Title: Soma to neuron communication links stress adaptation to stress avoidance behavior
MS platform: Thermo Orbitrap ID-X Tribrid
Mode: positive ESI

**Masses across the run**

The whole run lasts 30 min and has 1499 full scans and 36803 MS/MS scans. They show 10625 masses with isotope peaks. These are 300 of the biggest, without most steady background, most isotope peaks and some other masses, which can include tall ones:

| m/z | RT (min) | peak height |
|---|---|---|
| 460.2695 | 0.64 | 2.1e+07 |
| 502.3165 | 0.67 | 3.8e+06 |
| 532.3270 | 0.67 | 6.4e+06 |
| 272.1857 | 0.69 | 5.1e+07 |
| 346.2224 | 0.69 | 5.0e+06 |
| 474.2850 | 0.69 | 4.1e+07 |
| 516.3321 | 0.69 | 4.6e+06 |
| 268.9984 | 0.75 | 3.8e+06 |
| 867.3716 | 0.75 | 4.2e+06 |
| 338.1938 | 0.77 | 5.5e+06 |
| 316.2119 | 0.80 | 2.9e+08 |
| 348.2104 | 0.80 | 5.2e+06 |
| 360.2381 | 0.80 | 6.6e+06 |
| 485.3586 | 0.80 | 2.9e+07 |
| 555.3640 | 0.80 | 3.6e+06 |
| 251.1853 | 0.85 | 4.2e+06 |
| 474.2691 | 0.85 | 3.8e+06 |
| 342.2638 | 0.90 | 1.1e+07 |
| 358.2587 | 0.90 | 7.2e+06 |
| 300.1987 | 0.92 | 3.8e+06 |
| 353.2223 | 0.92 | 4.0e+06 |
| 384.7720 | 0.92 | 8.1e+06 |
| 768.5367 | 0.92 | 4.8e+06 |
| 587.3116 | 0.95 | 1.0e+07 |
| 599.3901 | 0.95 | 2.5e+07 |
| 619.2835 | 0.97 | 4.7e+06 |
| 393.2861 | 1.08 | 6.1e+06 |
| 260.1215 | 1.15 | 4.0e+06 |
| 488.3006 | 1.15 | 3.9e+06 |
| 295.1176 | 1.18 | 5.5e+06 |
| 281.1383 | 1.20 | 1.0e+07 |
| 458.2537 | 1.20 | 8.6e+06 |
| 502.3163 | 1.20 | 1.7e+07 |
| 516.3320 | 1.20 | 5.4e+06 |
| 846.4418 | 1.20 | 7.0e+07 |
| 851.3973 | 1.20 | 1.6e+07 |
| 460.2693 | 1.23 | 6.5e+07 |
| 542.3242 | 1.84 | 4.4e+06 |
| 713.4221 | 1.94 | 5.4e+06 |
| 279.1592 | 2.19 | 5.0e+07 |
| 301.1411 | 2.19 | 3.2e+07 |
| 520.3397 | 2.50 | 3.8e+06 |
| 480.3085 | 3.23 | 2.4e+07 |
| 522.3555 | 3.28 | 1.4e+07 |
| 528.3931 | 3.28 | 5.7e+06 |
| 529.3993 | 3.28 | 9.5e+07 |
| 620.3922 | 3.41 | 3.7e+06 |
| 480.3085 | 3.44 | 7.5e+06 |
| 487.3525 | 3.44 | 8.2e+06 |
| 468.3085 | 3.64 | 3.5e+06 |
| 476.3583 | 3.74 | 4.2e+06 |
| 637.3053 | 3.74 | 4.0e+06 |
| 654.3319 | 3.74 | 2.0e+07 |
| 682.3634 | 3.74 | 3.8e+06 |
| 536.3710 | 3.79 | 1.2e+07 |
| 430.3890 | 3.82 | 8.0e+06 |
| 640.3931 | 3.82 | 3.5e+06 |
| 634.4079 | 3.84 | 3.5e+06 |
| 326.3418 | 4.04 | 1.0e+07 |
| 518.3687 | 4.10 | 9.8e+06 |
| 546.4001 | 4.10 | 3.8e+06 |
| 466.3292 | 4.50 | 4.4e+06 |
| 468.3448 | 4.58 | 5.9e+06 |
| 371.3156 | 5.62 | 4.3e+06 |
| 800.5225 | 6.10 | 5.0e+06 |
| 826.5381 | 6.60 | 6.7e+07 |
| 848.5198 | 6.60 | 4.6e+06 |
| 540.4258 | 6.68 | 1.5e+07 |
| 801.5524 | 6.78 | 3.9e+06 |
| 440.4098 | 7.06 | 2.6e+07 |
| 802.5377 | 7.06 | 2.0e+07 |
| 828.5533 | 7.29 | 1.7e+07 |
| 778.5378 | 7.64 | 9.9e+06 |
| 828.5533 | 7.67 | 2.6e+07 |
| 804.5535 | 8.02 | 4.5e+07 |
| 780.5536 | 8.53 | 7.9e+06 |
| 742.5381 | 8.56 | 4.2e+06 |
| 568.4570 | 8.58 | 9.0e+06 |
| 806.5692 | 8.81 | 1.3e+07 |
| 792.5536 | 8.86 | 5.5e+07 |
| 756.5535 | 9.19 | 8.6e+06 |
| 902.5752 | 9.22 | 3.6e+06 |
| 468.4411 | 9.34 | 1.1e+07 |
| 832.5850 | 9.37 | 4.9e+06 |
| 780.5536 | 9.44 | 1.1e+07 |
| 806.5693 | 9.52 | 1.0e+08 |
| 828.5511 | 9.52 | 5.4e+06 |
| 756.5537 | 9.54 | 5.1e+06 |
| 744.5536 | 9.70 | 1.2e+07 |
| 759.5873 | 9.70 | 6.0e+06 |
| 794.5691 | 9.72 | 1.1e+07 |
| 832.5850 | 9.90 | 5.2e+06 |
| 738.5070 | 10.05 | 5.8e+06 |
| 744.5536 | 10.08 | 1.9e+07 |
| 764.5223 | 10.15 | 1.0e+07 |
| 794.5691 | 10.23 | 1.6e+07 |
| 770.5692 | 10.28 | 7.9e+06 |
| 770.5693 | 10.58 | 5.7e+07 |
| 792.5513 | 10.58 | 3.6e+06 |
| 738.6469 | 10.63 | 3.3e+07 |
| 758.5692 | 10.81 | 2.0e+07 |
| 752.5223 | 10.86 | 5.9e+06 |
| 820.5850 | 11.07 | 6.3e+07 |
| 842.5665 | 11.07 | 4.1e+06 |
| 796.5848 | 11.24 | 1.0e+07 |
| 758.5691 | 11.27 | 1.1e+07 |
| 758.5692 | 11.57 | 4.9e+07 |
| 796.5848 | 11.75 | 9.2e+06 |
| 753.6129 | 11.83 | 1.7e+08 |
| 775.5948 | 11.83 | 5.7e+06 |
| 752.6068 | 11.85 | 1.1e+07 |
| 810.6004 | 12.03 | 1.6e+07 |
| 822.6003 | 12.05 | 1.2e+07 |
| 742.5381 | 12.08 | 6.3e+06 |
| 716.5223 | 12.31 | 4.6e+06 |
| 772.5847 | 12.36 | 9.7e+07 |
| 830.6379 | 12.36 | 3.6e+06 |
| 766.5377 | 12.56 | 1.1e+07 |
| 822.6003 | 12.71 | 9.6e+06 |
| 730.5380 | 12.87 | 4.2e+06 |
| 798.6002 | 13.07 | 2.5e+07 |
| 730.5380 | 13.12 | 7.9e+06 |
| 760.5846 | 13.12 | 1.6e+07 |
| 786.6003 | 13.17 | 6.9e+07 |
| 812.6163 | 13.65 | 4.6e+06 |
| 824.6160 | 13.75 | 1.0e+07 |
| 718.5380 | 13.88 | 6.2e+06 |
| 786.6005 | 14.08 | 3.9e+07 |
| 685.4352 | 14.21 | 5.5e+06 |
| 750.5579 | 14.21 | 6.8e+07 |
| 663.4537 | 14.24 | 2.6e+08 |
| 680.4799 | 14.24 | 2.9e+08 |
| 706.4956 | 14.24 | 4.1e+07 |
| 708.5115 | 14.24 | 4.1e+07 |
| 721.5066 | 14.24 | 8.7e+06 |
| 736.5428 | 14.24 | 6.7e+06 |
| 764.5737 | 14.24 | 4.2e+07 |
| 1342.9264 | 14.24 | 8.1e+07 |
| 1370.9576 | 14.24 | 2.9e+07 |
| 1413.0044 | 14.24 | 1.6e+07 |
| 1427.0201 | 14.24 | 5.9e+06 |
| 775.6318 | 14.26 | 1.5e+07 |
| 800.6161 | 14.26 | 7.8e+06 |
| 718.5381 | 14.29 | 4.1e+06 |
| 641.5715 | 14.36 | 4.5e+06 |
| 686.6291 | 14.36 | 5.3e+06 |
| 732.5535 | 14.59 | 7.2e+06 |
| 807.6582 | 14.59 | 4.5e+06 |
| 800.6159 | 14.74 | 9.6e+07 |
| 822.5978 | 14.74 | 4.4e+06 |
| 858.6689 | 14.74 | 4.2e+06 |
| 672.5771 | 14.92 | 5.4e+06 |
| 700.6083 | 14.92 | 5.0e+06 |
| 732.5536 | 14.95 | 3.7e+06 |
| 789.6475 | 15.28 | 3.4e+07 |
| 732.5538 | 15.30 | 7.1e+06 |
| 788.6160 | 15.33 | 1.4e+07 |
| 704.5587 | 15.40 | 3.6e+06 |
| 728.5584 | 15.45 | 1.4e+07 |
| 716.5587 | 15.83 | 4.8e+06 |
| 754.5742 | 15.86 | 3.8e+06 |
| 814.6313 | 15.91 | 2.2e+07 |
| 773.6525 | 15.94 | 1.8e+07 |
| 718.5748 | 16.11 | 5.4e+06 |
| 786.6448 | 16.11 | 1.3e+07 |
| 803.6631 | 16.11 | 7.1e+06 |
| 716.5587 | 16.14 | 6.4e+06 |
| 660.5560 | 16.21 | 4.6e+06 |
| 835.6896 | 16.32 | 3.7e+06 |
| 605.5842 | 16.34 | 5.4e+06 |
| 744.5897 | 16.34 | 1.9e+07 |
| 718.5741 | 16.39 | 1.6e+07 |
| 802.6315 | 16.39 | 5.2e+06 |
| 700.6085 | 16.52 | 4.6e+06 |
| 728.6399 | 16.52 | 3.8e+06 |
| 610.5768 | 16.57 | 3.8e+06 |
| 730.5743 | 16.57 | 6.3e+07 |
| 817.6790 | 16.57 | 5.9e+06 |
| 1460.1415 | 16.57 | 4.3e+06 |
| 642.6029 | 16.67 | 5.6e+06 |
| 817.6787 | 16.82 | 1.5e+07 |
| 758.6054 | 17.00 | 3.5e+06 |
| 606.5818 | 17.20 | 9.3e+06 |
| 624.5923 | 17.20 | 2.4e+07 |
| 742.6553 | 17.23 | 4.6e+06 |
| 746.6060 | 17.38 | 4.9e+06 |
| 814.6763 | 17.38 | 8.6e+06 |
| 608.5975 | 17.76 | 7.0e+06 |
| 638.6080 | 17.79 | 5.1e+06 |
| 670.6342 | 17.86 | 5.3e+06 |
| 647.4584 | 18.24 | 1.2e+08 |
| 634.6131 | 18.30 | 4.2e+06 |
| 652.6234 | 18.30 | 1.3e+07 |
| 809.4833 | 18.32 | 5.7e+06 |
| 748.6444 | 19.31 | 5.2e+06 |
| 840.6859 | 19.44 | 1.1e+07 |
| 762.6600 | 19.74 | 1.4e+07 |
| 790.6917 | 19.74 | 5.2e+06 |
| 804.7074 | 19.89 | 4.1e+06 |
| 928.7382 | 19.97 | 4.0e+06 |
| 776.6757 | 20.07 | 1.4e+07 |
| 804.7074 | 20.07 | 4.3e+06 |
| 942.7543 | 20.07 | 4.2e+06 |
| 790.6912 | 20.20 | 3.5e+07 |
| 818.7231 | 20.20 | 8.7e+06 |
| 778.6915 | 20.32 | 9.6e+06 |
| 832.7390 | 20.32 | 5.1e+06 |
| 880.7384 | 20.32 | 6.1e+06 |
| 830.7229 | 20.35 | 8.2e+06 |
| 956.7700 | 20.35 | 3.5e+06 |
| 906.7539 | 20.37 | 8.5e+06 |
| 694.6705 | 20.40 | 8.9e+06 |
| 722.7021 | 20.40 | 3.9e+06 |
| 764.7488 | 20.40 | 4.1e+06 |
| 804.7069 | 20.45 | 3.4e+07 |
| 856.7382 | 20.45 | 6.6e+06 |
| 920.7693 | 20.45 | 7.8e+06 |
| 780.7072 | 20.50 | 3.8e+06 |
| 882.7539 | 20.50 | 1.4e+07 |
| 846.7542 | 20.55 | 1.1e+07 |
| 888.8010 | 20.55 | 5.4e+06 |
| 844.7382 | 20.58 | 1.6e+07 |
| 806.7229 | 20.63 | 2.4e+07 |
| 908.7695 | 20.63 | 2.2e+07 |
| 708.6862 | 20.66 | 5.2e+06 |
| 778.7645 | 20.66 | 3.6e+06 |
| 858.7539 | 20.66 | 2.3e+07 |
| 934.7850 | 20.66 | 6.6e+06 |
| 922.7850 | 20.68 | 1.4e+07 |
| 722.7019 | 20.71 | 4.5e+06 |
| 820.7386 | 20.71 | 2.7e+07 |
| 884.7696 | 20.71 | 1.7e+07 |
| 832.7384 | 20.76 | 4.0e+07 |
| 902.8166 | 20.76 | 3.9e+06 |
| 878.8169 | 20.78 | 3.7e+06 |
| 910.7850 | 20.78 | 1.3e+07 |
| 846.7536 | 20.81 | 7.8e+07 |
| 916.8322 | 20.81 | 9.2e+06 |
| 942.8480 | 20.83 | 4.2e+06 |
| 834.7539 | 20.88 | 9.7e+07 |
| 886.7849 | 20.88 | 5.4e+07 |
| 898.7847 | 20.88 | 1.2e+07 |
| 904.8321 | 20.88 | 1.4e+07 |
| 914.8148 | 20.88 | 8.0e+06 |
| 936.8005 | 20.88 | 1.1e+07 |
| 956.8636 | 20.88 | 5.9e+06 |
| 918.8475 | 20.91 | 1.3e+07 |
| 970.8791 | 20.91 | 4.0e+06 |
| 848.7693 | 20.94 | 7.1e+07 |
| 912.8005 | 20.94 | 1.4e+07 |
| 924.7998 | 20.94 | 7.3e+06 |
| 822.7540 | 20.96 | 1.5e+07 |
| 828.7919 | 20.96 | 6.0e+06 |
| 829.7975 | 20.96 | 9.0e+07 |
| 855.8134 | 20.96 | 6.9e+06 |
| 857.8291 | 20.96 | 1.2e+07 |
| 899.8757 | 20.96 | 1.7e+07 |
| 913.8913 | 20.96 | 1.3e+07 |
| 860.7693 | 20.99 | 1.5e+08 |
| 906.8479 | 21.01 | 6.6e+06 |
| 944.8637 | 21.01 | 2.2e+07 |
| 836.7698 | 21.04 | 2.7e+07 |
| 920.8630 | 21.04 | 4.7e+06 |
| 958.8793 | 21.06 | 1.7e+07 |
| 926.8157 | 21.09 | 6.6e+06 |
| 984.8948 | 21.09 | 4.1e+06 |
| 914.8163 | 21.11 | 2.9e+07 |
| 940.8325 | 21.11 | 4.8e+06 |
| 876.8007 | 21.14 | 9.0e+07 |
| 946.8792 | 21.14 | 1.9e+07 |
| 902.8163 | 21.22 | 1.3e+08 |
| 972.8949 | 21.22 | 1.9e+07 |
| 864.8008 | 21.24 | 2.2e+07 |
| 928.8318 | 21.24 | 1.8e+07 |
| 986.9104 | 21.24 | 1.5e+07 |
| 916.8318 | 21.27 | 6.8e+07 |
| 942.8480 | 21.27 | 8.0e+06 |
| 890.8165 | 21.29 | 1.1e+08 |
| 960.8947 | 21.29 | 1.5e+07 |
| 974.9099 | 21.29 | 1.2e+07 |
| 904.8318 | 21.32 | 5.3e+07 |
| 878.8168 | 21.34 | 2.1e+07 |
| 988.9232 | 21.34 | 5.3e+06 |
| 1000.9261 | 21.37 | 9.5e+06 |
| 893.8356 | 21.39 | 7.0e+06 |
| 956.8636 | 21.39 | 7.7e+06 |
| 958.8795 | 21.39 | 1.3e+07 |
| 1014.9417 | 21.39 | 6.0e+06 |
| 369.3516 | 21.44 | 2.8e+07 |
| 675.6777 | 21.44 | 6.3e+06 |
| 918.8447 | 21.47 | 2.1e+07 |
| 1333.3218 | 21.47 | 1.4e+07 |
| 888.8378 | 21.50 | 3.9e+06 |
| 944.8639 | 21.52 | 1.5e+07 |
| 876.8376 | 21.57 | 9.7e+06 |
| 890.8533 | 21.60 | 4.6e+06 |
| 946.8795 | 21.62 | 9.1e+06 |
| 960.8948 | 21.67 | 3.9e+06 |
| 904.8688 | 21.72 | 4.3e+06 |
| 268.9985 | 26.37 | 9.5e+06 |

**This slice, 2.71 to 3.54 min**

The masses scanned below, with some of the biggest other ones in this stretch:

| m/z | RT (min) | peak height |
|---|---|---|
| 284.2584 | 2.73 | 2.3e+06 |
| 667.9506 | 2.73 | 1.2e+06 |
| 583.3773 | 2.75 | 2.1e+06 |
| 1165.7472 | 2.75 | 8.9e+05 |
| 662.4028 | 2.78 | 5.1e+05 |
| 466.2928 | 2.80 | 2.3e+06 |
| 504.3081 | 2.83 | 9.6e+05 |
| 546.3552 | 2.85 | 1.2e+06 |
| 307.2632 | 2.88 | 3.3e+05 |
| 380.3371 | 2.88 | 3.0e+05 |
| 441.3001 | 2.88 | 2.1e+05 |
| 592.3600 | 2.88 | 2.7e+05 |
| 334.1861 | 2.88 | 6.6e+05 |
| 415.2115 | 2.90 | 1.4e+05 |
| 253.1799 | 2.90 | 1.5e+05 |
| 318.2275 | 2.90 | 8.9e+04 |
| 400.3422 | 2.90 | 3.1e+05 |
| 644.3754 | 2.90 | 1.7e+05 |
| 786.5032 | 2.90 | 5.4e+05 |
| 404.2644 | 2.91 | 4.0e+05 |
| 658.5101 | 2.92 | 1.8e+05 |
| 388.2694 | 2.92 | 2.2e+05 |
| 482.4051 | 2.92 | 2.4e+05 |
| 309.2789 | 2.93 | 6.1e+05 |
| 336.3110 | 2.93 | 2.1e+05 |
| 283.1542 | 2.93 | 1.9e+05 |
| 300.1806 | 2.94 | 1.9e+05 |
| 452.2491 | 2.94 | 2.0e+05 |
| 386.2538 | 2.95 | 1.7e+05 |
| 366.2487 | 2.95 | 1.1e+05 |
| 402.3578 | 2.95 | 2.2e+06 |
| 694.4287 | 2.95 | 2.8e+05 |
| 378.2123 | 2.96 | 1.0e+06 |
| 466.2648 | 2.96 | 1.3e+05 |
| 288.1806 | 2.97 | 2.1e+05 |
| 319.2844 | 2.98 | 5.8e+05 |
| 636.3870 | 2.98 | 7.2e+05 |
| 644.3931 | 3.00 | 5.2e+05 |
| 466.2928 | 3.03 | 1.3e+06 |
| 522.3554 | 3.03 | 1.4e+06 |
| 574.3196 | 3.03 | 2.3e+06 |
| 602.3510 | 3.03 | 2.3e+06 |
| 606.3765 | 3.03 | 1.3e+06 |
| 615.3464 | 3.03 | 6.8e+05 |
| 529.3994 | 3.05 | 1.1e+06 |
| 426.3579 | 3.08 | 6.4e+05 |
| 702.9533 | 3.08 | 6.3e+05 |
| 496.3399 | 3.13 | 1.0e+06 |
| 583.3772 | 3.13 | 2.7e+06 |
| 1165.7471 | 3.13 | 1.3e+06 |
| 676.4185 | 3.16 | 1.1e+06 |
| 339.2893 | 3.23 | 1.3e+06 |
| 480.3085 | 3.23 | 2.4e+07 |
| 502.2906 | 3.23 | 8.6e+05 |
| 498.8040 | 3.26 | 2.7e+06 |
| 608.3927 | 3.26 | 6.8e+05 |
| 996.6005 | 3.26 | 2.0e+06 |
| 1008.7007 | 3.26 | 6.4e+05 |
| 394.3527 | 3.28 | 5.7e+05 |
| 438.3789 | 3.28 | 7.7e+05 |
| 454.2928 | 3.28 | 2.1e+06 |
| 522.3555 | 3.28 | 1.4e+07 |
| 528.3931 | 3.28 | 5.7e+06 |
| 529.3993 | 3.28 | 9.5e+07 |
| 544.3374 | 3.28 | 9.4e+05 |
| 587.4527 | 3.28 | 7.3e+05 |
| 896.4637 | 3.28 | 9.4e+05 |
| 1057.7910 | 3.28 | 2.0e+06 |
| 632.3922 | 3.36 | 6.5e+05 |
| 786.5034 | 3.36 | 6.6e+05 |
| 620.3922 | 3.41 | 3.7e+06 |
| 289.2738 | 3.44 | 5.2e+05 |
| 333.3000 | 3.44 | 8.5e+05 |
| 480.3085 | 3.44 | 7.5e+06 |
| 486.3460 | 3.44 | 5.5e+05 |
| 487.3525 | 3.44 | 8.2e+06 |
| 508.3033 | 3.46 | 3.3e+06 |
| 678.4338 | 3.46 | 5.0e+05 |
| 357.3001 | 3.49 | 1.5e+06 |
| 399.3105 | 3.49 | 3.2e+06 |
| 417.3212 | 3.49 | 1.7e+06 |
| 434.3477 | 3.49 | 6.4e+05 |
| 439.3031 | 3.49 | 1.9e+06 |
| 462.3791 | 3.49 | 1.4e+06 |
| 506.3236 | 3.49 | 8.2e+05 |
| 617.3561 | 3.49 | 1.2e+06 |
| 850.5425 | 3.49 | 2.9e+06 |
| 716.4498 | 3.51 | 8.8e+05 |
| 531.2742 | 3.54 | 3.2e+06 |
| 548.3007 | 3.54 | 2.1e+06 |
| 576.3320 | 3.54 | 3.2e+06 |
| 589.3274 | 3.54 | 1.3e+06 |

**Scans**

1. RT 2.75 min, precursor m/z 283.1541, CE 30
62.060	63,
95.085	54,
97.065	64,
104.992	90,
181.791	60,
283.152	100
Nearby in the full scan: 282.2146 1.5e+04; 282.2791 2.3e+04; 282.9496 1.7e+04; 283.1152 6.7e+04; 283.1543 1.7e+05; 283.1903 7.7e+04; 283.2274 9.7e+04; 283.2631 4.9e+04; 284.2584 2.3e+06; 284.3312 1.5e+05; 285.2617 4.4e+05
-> Ion formula probably C15H23O5+. This scan alone may not settle the call. The spectrum may be mixed.

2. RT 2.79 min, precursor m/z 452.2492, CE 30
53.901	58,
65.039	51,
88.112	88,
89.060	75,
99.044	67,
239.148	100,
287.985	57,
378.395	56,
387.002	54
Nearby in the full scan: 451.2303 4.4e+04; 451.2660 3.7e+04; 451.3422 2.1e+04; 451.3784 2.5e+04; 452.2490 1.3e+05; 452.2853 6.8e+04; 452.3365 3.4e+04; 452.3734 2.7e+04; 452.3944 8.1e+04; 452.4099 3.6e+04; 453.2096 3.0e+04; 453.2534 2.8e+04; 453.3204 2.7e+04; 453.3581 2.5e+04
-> Ion formula probably C20H38NO10+. This spectrum alone may not be enough to confirm it. Confidence 0.69. The spectrum may be mixed.

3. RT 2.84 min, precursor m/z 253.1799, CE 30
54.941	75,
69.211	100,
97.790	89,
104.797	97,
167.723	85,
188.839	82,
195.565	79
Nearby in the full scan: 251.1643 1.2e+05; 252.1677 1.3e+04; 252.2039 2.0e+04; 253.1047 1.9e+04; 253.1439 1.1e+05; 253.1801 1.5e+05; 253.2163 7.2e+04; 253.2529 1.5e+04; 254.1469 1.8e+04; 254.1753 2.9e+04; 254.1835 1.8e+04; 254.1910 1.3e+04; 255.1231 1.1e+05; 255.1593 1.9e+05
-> Ion formula C15H25O3+; adduct and structure open. This scan alone may not settle the call. Much of the strong signal is not assigned to this ion. The spectrum may be mixed.

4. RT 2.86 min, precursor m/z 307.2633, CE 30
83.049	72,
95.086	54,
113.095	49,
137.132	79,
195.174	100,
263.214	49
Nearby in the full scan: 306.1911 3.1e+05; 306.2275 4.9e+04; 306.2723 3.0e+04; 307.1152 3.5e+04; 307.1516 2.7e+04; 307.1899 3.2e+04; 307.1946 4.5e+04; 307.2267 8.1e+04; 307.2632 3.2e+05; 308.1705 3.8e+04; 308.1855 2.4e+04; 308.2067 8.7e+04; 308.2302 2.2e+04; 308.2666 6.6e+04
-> Peaks explained: 195.174 C13H23O+, 137.132 C10H17+, 113.095 C7H13O+, 95.086 C7H11+, 83.049 C5H7O+. Ion formula C20H35O2+; adduct and structure open. Confidence 0.99. Class: Prenol lipids.

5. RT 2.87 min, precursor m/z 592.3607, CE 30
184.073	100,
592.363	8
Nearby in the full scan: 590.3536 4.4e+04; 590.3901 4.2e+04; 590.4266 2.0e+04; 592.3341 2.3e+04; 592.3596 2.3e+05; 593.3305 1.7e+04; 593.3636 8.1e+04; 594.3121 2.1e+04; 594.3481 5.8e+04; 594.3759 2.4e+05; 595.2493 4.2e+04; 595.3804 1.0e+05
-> Tentatively the lipid PS 23:0 (C29H56NO10P, [M+H-H2O]+). Confidence 0.65.

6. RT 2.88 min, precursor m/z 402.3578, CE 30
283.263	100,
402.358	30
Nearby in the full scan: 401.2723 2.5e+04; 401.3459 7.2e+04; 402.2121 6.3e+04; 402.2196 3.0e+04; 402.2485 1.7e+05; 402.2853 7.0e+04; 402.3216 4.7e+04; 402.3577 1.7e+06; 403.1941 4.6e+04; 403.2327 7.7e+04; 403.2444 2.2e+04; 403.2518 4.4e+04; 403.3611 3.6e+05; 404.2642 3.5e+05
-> Ion formula C23H48NO4+; adduct and structure open. Confidence 0.90.

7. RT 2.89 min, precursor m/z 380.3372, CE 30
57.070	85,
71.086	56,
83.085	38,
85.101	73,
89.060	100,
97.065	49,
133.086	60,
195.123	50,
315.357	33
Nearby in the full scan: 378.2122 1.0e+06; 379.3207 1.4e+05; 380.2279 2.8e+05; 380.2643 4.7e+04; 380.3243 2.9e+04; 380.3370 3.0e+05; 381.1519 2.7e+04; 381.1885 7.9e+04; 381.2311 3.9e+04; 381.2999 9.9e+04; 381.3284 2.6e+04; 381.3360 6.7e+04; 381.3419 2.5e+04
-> Peaks explained: 85.101 C6H13+, 57.070 C4H9+. [M+NH4]+ of C20H42O5; probably 3,6,9,12-Tetraoxatetracosan-1-ol, CCCCCCCCCCCCOCCOCCOCCOCCO or a near isomer. Confidence 0.77. Class: Organooxygen compounds. The spectrum may be mixed.

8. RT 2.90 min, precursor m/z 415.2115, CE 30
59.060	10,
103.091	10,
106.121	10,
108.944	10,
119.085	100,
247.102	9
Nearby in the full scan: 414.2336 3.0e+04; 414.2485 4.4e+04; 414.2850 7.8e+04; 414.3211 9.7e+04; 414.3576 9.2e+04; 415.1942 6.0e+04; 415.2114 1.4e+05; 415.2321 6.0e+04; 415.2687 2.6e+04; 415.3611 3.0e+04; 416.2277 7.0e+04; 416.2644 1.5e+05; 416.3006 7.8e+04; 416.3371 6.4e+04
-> Ion formula probably C24H31O6+. This scan alone may not settle the call. Confidence 0.83. The spectrum may be mixed.
Ranked candidates:
Schizandrin, COc1cc2c(c(OC)c1OC)-c1c(cc(OC)c(OC)c1OC)CC(C)(O)C(C)C2 as [M+H-H2O]+ (0.17)
Dimethyldibenzylidene sorbitol, Cc1ccc(C2OC3COC(c4ccc(C)c(C)c4)OC3C(C(O)CO)O2)cc1C as [M+H]+ (0.04)
something else (0.79)

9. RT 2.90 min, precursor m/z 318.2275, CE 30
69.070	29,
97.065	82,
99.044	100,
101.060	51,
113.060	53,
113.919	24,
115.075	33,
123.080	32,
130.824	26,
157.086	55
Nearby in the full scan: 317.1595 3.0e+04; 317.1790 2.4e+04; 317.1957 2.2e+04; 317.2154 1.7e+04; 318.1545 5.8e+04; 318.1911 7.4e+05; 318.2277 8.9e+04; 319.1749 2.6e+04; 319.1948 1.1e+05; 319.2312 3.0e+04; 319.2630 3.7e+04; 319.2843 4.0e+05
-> Ion formula probably C16H32NO5+. Confidence 0.83. The spectrum may be mixed.

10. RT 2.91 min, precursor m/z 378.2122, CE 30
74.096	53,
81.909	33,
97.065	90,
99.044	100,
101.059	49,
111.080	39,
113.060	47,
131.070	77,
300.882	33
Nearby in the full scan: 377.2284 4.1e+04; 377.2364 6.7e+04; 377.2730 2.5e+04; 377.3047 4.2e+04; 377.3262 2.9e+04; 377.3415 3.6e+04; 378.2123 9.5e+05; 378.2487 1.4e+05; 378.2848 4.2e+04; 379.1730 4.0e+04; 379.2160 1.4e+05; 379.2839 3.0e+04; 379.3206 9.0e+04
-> Ion formula probably C17H32NO8+. Confidence 0.72.

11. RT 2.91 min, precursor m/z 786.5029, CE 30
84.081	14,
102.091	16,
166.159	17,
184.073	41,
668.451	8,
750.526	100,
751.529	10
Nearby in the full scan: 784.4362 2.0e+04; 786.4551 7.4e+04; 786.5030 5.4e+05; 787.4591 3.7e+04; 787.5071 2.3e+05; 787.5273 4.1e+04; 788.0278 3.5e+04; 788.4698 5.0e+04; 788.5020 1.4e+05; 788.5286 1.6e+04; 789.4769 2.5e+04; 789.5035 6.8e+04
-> Mass differences fit HCl to 750.526. Small ions: 166.159 C11H20N+, 102.091 C5H12NO+, 84.081 C5H10N+.

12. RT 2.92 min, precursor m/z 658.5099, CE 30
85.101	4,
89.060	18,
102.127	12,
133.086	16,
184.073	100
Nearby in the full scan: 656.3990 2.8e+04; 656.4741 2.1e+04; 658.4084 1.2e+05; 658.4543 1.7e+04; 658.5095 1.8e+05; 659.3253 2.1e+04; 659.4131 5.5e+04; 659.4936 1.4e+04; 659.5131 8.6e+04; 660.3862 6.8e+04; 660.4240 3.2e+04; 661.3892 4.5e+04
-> Small ions: 133.086 C6H13O3+, 102.127 C6H16N+, 89.060 C4H9O2+. Commonly read as 133.086 (polyethylene glycol unit), 89.060 (polyethylene glycol unit), though other structures fit.

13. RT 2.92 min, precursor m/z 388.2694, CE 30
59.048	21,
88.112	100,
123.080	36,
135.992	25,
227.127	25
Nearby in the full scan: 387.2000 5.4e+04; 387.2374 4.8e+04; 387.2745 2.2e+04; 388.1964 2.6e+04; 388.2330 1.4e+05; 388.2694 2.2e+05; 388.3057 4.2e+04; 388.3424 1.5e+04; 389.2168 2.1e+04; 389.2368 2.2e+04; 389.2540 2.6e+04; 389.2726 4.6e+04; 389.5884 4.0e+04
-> Ion formula probably C20H38NO6+. Confidence 0.52. The spectrum may be mixed.

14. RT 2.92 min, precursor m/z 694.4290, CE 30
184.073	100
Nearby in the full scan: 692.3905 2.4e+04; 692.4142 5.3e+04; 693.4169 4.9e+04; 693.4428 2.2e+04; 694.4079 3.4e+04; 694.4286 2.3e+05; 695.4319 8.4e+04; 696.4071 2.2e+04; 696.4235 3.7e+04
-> Ion formula probably C34H65NO11P+. This ion alone may not settle the call. Confidence 0.60.

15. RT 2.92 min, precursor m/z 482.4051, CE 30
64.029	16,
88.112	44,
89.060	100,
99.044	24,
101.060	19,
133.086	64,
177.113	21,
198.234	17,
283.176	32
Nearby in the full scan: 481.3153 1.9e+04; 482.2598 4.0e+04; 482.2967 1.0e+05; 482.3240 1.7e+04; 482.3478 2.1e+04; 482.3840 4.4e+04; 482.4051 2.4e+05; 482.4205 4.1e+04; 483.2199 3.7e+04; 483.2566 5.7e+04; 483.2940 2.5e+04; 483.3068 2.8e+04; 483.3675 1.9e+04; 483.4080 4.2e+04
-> Ion formula C25H56NO7+; adduct and structure open. Confidence 0.98. Class: Organooxygen compounds.

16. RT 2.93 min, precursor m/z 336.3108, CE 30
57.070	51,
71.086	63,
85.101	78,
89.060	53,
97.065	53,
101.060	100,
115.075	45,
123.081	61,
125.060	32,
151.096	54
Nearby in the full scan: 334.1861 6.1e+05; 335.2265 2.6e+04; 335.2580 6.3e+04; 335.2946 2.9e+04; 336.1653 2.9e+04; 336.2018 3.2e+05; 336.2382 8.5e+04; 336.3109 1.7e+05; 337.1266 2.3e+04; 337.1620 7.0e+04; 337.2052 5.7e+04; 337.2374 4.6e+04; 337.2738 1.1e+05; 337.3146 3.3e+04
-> Tentatively Triethylene Glycol Monododecyl Ether, CCCCCCCCCCCCOCCOCCOCCO or a related isomer (C18H38O4, [M+NH4]+). Confidence 0.50. Class: Organooxygen compounds. The spectrum may be mixed.

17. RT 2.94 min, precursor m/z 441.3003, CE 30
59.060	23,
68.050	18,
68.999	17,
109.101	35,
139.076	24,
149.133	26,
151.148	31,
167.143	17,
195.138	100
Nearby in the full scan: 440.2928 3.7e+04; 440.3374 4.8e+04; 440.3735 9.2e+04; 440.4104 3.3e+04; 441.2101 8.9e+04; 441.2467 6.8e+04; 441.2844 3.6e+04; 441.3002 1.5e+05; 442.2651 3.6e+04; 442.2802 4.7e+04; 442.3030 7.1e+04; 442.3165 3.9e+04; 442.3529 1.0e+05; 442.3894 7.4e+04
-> Small ions: 167.143 C11H19O+, 151.148 C11H19+, 109.101 C8H13+, 68.050 C4H6N+, 59.060 C2H7N2+. The spectrum may be mixed.

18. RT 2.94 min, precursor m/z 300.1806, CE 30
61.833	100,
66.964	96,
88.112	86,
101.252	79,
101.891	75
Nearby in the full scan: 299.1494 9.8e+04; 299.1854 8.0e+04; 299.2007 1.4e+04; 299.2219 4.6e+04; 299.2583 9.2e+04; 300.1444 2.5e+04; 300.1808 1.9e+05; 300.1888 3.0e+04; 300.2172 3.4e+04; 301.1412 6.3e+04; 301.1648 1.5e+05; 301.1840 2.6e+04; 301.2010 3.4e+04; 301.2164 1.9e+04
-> Ion formula probably C15H26NO5+. This scan alone may not settle the call. Much of the strong signal is not assigned to this ion.

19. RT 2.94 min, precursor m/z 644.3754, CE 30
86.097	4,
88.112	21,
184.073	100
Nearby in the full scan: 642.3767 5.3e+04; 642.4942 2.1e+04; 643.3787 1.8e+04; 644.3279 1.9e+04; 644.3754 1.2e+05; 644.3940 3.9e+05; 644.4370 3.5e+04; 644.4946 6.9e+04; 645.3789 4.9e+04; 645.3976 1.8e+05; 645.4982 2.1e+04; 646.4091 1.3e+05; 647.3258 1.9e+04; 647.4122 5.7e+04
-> Small ions: 88.112 C5H14N+. Tentative formulas, best first: C34H55NNaO9+, score 0.09. The spectrum may be mixed.

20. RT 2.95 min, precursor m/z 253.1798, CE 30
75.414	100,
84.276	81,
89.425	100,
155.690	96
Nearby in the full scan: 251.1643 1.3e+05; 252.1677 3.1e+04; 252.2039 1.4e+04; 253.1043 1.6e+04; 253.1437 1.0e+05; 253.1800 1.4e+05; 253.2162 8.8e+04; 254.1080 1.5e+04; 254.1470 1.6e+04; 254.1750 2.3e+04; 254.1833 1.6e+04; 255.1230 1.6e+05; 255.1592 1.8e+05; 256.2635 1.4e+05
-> Ion formula probably C15H25O3+. This scan alone may not settle the call. Much of the strong signal is not assigned to this ion. The spectrum may be mixed.

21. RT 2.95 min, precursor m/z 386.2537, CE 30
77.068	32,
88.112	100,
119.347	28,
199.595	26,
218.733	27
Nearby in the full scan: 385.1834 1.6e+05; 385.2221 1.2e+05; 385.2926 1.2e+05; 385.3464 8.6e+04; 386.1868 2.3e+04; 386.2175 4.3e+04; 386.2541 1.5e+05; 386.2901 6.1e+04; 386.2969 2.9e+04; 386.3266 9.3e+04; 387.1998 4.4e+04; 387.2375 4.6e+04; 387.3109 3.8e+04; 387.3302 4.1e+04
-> Ion formula probably C20H36NO6+. This scan alone may not settle the call. The spectrum may be mixed.

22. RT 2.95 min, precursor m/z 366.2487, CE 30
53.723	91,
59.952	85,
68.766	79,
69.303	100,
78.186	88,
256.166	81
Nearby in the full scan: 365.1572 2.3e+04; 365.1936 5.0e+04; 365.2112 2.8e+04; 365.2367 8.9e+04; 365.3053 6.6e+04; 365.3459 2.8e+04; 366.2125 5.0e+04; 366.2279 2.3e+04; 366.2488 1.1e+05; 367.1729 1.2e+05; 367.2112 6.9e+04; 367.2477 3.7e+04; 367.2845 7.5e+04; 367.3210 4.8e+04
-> Ion formula probably C17H36NO7+. This ion alone may not settle the call. Much of the strong signal is not assigned to this ion.

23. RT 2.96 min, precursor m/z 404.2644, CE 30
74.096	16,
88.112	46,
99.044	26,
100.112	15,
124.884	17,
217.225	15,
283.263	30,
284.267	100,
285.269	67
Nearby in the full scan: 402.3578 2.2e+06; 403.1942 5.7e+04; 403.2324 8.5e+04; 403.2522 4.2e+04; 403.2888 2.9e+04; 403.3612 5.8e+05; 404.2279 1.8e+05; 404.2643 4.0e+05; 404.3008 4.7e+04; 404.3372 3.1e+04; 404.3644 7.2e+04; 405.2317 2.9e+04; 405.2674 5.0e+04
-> Ion formula probably C20H38NO7+. This scan alone may not settle the call.

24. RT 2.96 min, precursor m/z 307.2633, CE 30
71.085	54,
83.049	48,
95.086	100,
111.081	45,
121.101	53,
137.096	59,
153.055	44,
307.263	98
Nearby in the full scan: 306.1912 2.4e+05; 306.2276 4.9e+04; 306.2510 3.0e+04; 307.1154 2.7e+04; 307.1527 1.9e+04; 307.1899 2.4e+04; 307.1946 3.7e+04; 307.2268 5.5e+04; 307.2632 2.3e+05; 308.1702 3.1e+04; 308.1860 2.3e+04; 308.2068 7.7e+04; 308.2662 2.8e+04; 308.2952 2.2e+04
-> Ion formula probably C20H35O2+. Confidence 0.81.
Ranked candidates for C20H34O2 [M+H]+:
CCCC(C)CC(C)CC(C)C=C(C)C1=C(C)C(=O)C(C)O1 (0.10)
CC(CCO)CCC1(C)C(C)CCC2(C)C(C=O)=CCCC21 (0.06)
CCC1CC(CC)C2C3CC(CC3C(=O)OC(C)(C)CC)C12 (0.05)
something else (0.79)

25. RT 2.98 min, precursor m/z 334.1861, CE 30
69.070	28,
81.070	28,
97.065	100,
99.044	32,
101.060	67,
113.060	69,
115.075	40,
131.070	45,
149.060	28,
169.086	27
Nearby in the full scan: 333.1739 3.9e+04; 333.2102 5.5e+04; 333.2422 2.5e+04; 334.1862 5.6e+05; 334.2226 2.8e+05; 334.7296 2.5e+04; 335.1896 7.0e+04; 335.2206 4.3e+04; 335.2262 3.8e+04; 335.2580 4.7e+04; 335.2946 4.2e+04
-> Assigned ions: 131.070 C6H11O3+, 115.075 C6H11O2+, 113.060 C6H9O2+, 101.060 C5H9O2+, 99.044 C5H7O2+, 97.065 C6H9O+. Ion C15H28NO7+, likely [M+NH4]+ of C15H24O7; structure open. Confidence 0.78.

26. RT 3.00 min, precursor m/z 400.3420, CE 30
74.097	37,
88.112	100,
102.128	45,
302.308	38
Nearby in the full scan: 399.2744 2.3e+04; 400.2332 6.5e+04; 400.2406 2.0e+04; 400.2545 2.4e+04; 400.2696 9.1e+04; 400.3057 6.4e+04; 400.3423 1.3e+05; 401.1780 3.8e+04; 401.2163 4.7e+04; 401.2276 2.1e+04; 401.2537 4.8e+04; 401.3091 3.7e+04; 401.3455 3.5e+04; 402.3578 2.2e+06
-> Fragment formulas: 102.128 C6H16N+, 88.112 C5H14N+, 74.097 C4H12N+. Ion formula C23H46NO4+; adduct and structure open. Confidence 1.00.

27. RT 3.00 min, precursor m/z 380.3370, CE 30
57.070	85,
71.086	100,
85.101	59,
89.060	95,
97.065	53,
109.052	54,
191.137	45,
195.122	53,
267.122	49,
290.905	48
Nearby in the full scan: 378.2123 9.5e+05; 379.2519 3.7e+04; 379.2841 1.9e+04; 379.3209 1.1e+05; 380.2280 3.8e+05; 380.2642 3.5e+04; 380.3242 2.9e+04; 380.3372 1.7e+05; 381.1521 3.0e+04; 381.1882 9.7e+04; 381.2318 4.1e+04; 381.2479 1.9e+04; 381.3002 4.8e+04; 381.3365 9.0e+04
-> Fragments: 71.086 C5H11+, 57.070 C4H9+. Tentatively 3,6,9,12-Tetraoxatetracosan-1-ol, CCCCCCCCCCCCOCCOCCOCCOCCO or a related isomer (C20H42O5, [M+NH4]+). Confidence 0.51. Class: Organooxygen compounds. The spectrum may be mixed.

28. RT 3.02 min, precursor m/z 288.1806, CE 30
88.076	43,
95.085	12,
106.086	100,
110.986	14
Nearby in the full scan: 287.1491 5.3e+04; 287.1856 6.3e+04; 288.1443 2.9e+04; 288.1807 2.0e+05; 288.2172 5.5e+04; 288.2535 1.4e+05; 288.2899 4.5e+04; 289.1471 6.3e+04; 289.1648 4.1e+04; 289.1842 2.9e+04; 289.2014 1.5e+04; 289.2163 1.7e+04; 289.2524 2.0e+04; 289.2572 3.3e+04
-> Assigned product ions: 106.086 C4H12NO2+, 95.085 C7H11+, 88.076 C4H10NO+. Ion formula probably C14H26NO5+. Confidence 0.84. The spectrum may be mixed.

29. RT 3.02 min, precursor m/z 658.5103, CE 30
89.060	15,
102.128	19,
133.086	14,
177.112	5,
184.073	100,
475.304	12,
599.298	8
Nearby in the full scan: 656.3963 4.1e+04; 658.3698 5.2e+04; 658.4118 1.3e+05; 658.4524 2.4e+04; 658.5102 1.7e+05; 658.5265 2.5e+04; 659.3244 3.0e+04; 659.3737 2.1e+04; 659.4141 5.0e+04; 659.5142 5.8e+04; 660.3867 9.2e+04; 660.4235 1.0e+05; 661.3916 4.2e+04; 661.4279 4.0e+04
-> Small ions: 133.086 C6H13O3+, 102.128 C6H16N+, 89.060 C4H9O2+. The spectrum may be mixed.

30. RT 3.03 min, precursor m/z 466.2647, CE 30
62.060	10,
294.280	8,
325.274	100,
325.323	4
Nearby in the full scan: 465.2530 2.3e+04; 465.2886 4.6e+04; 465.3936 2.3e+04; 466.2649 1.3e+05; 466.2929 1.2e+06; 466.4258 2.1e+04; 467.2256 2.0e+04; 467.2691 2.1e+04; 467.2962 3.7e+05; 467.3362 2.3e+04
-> Small ions: 62.060 C2H8NO+. Tentative formulas, best first: C21H40NO10+, score 0.85. The spectrum may be mixed.

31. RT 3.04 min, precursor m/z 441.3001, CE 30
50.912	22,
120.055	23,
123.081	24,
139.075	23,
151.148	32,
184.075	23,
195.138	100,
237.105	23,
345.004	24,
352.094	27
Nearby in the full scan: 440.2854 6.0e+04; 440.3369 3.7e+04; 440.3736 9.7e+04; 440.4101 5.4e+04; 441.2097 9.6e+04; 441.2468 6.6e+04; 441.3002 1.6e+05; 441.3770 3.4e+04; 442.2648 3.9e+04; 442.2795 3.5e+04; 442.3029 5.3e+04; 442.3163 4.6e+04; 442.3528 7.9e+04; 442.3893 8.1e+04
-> Small ions: 139.075 C8H11O2+, 120.055 C6H6N3+. The spectrum may be mixed.

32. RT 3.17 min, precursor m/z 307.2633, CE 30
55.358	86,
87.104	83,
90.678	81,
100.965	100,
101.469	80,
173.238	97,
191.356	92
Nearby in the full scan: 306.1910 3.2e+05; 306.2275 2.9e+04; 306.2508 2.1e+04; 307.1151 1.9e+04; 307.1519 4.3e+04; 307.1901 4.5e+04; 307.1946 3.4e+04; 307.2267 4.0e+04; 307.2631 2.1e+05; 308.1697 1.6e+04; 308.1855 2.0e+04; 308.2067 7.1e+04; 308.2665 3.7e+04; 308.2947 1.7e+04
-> Ion formula C20H35O2+; adduct and structure open. This scan alone may not settle the call. Much of the strong signal is not assigned to this ion.

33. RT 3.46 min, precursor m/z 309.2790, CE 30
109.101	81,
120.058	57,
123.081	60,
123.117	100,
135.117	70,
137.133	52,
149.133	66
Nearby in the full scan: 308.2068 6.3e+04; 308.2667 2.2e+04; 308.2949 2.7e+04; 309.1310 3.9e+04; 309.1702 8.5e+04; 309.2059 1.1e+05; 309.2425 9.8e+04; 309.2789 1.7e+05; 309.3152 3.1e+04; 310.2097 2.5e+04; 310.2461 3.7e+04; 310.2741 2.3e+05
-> Ion formula C20H37O2+; adduct and structure open. Confidence 0.93.

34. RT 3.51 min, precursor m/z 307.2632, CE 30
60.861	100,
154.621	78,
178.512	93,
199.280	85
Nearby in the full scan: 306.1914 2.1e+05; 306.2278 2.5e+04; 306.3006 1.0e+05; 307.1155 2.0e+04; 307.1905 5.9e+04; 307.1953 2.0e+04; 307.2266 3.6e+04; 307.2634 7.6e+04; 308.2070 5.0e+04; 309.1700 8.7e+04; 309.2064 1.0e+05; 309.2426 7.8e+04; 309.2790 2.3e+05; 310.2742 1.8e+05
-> Ion formula probably C20H35O2+. This ion alone may not settle the call. Much of the strong signal is not assigned to this ion. The spectrum may be mixed.

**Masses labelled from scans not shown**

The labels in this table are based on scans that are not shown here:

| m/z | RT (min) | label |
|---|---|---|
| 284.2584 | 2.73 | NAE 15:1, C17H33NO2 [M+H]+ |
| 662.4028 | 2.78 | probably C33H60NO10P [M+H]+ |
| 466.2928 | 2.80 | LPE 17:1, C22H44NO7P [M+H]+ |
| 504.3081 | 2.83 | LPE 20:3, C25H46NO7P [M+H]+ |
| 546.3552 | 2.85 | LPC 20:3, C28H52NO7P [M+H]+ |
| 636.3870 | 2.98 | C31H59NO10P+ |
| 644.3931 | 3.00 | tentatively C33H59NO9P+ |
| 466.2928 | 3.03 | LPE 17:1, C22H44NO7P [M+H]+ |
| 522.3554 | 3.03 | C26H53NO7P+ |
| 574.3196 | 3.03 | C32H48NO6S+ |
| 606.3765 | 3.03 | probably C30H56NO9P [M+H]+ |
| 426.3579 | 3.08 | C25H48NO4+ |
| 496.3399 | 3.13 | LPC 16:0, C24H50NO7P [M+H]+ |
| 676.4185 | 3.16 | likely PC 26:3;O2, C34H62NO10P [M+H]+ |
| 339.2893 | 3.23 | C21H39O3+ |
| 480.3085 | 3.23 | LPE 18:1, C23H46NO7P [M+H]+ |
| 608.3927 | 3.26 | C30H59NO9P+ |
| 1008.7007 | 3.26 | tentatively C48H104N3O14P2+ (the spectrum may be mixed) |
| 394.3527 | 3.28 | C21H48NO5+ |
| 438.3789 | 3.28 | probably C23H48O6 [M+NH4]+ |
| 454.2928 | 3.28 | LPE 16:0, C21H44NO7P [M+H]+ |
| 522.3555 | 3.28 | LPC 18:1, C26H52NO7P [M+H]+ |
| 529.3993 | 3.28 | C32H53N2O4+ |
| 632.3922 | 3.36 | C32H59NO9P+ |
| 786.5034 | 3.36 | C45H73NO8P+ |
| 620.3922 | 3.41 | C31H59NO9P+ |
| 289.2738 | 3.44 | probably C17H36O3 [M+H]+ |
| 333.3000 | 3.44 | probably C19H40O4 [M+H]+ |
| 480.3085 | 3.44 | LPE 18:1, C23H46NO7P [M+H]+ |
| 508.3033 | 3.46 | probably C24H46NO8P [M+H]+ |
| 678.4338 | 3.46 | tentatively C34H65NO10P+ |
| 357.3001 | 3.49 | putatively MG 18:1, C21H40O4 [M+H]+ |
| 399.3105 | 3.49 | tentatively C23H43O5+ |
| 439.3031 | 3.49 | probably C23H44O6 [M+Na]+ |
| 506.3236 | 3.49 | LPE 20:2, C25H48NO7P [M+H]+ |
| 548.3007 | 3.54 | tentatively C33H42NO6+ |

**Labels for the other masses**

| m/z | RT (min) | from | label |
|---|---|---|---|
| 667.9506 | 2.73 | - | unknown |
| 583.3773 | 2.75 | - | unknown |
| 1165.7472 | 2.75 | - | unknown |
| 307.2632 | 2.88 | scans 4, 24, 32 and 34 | C20H35O2+ |
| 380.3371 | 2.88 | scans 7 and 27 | likely 3,6,9,12-Tetraoxatetracosan-1-ol or an isomer, C20H42O5 [M+NH4]+ (the spectrum may be mixed), usually a lab contaminant |
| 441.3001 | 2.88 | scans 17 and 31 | unknown |
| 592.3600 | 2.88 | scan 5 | tentatively PS 23:0, C29H56NO10P [M+H-H2O]+ |
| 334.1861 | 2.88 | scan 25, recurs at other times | probably C15H24O7 [M+NH4]+ (perhaps background, or a peak's tail) |
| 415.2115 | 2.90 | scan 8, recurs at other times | tentatively C24H31O6+ (the spectrum may be mixed) (perhaps background, or a peak's tail) |
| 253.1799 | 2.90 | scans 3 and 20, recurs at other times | probably C15H25O3+ (the spectrum may be mixed) (perhaps background, or a peak's tail) |
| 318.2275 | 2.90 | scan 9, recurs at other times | tentatively C16H32NO5+ (the spectrum may be mixed) (perhaps background, or a peak's tail) |
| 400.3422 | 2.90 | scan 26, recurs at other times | C23H46NO4+ (perhaps background, or a peak's tail) |
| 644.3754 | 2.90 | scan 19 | unknown |
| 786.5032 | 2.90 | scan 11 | unknown |
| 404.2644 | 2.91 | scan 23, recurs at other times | tentatively C20H38NO7+ (perhaps background, or a peak's tail) |
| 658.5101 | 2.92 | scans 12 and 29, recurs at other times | unknown (perhaps background, or a peak's tail) |
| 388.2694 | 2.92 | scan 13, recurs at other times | tentatively C20H38NO6+ (the spectrum may be mixed) (perhaps background, or a peak's tail) |
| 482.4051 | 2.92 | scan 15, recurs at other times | C25H56NO7+ (perhaps background, or a peak's tail) |
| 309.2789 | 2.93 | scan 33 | C20H37O2+ |
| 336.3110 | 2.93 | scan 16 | tentatively Triethylene Glycol Monododecyl Ether or an isomer, C18H38O4 [M+NH4]+ (the spectrum may be mixed), usually a lab contaminant |
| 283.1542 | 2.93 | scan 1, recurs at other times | tentatively C15H23O5+ (the spectrum may be mixed) (perhaps background, or a peak's tail) |
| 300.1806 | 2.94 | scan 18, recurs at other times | tentatively C15H26NO5+ (the spectrum may be mixed) (perhaps background, or a peak's tail) |
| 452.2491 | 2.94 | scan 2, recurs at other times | tentatively C20H38NO10+ (the spectrum may be mixed) (perhaps background, or a peak's tail) |
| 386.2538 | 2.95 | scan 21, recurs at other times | tentatively C20H36NO6+ (the spectrum may be mixed) (perhaps background, or a peak's tail) |
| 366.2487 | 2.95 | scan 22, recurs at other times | tentatively C17H36NO7+ (the spectrum may be mixed) (perhaps background, or a peak's tail) |
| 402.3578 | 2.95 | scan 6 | C23H48NO4+ |
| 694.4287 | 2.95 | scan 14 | tentatively C34H65NO11P+ |
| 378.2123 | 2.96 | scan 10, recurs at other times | tentatively C17H32NO8+ (perhaps background, or a peak's tail) |
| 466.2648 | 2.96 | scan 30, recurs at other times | unknown (perhaps background, or a peak's tail) |
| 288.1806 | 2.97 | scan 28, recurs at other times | tentatively C14H26NO5+ (the spectrum may be mixed) (perhaps background, or a peak's tail) |
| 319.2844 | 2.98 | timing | probably [M+H]+ of the molecule that gives 336.3110 (tentatively Triethylene Glycol Monododecyl Ether or an isomer), usually a lab contaminant |
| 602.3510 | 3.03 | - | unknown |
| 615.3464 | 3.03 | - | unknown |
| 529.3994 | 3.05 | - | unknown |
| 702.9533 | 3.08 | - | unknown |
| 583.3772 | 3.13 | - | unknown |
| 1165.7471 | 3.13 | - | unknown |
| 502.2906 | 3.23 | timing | probably [M+Na]+ of the molecule that gives 480.3085 (LPE 18:1) |
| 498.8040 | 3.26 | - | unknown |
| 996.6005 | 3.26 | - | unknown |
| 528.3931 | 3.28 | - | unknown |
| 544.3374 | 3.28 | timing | probably [M+Na]+ of the molecule that gives 522.3555 (LPC 18:1) |
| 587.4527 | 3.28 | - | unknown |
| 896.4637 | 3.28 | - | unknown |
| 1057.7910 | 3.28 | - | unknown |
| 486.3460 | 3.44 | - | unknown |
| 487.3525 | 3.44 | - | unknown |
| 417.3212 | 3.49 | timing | probably [M+H]+ of the molecule that gives 439.3031 (C23H44O6) |
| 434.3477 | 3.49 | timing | probably [M+NH4]+ of the molecule that gives 439.3031 (C23H44O6) |
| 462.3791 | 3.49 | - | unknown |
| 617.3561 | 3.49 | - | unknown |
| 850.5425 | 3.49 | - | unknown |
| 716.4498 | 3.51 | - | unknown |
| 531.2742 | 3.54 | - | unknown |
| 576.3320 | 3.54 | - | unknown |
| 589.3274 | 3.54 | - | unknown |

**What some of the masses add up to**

- At 2.93 min, 2 masses probably come from one molecule, tentatively Triethylene Glycol Monododecyl Ether or an isomer (C18H38O4), usually a lab contaminant: 336.3110 [M+NH4]+ and 319.2844 [M+H]+.
- At 3.23 min, 2 masses probably come from one molecule, LPE 18:1 (C23H46NO7P): 480.3085 [M+H]+ and 502.2906 [M+Na]+.
- At 3.28 min, 2 masses probably come from one molecule, LPC 18:1 (C26H52NO7P): 522.3555 [M+H]+ and 544.3374 [M+Na]+.
- At 3.49 min, 3 masses probably come from one molecule, C23H44O6: 439.3031 [M+Na]+, 417.3212 [M+H]+ and 434.3477 [M+NH4]+.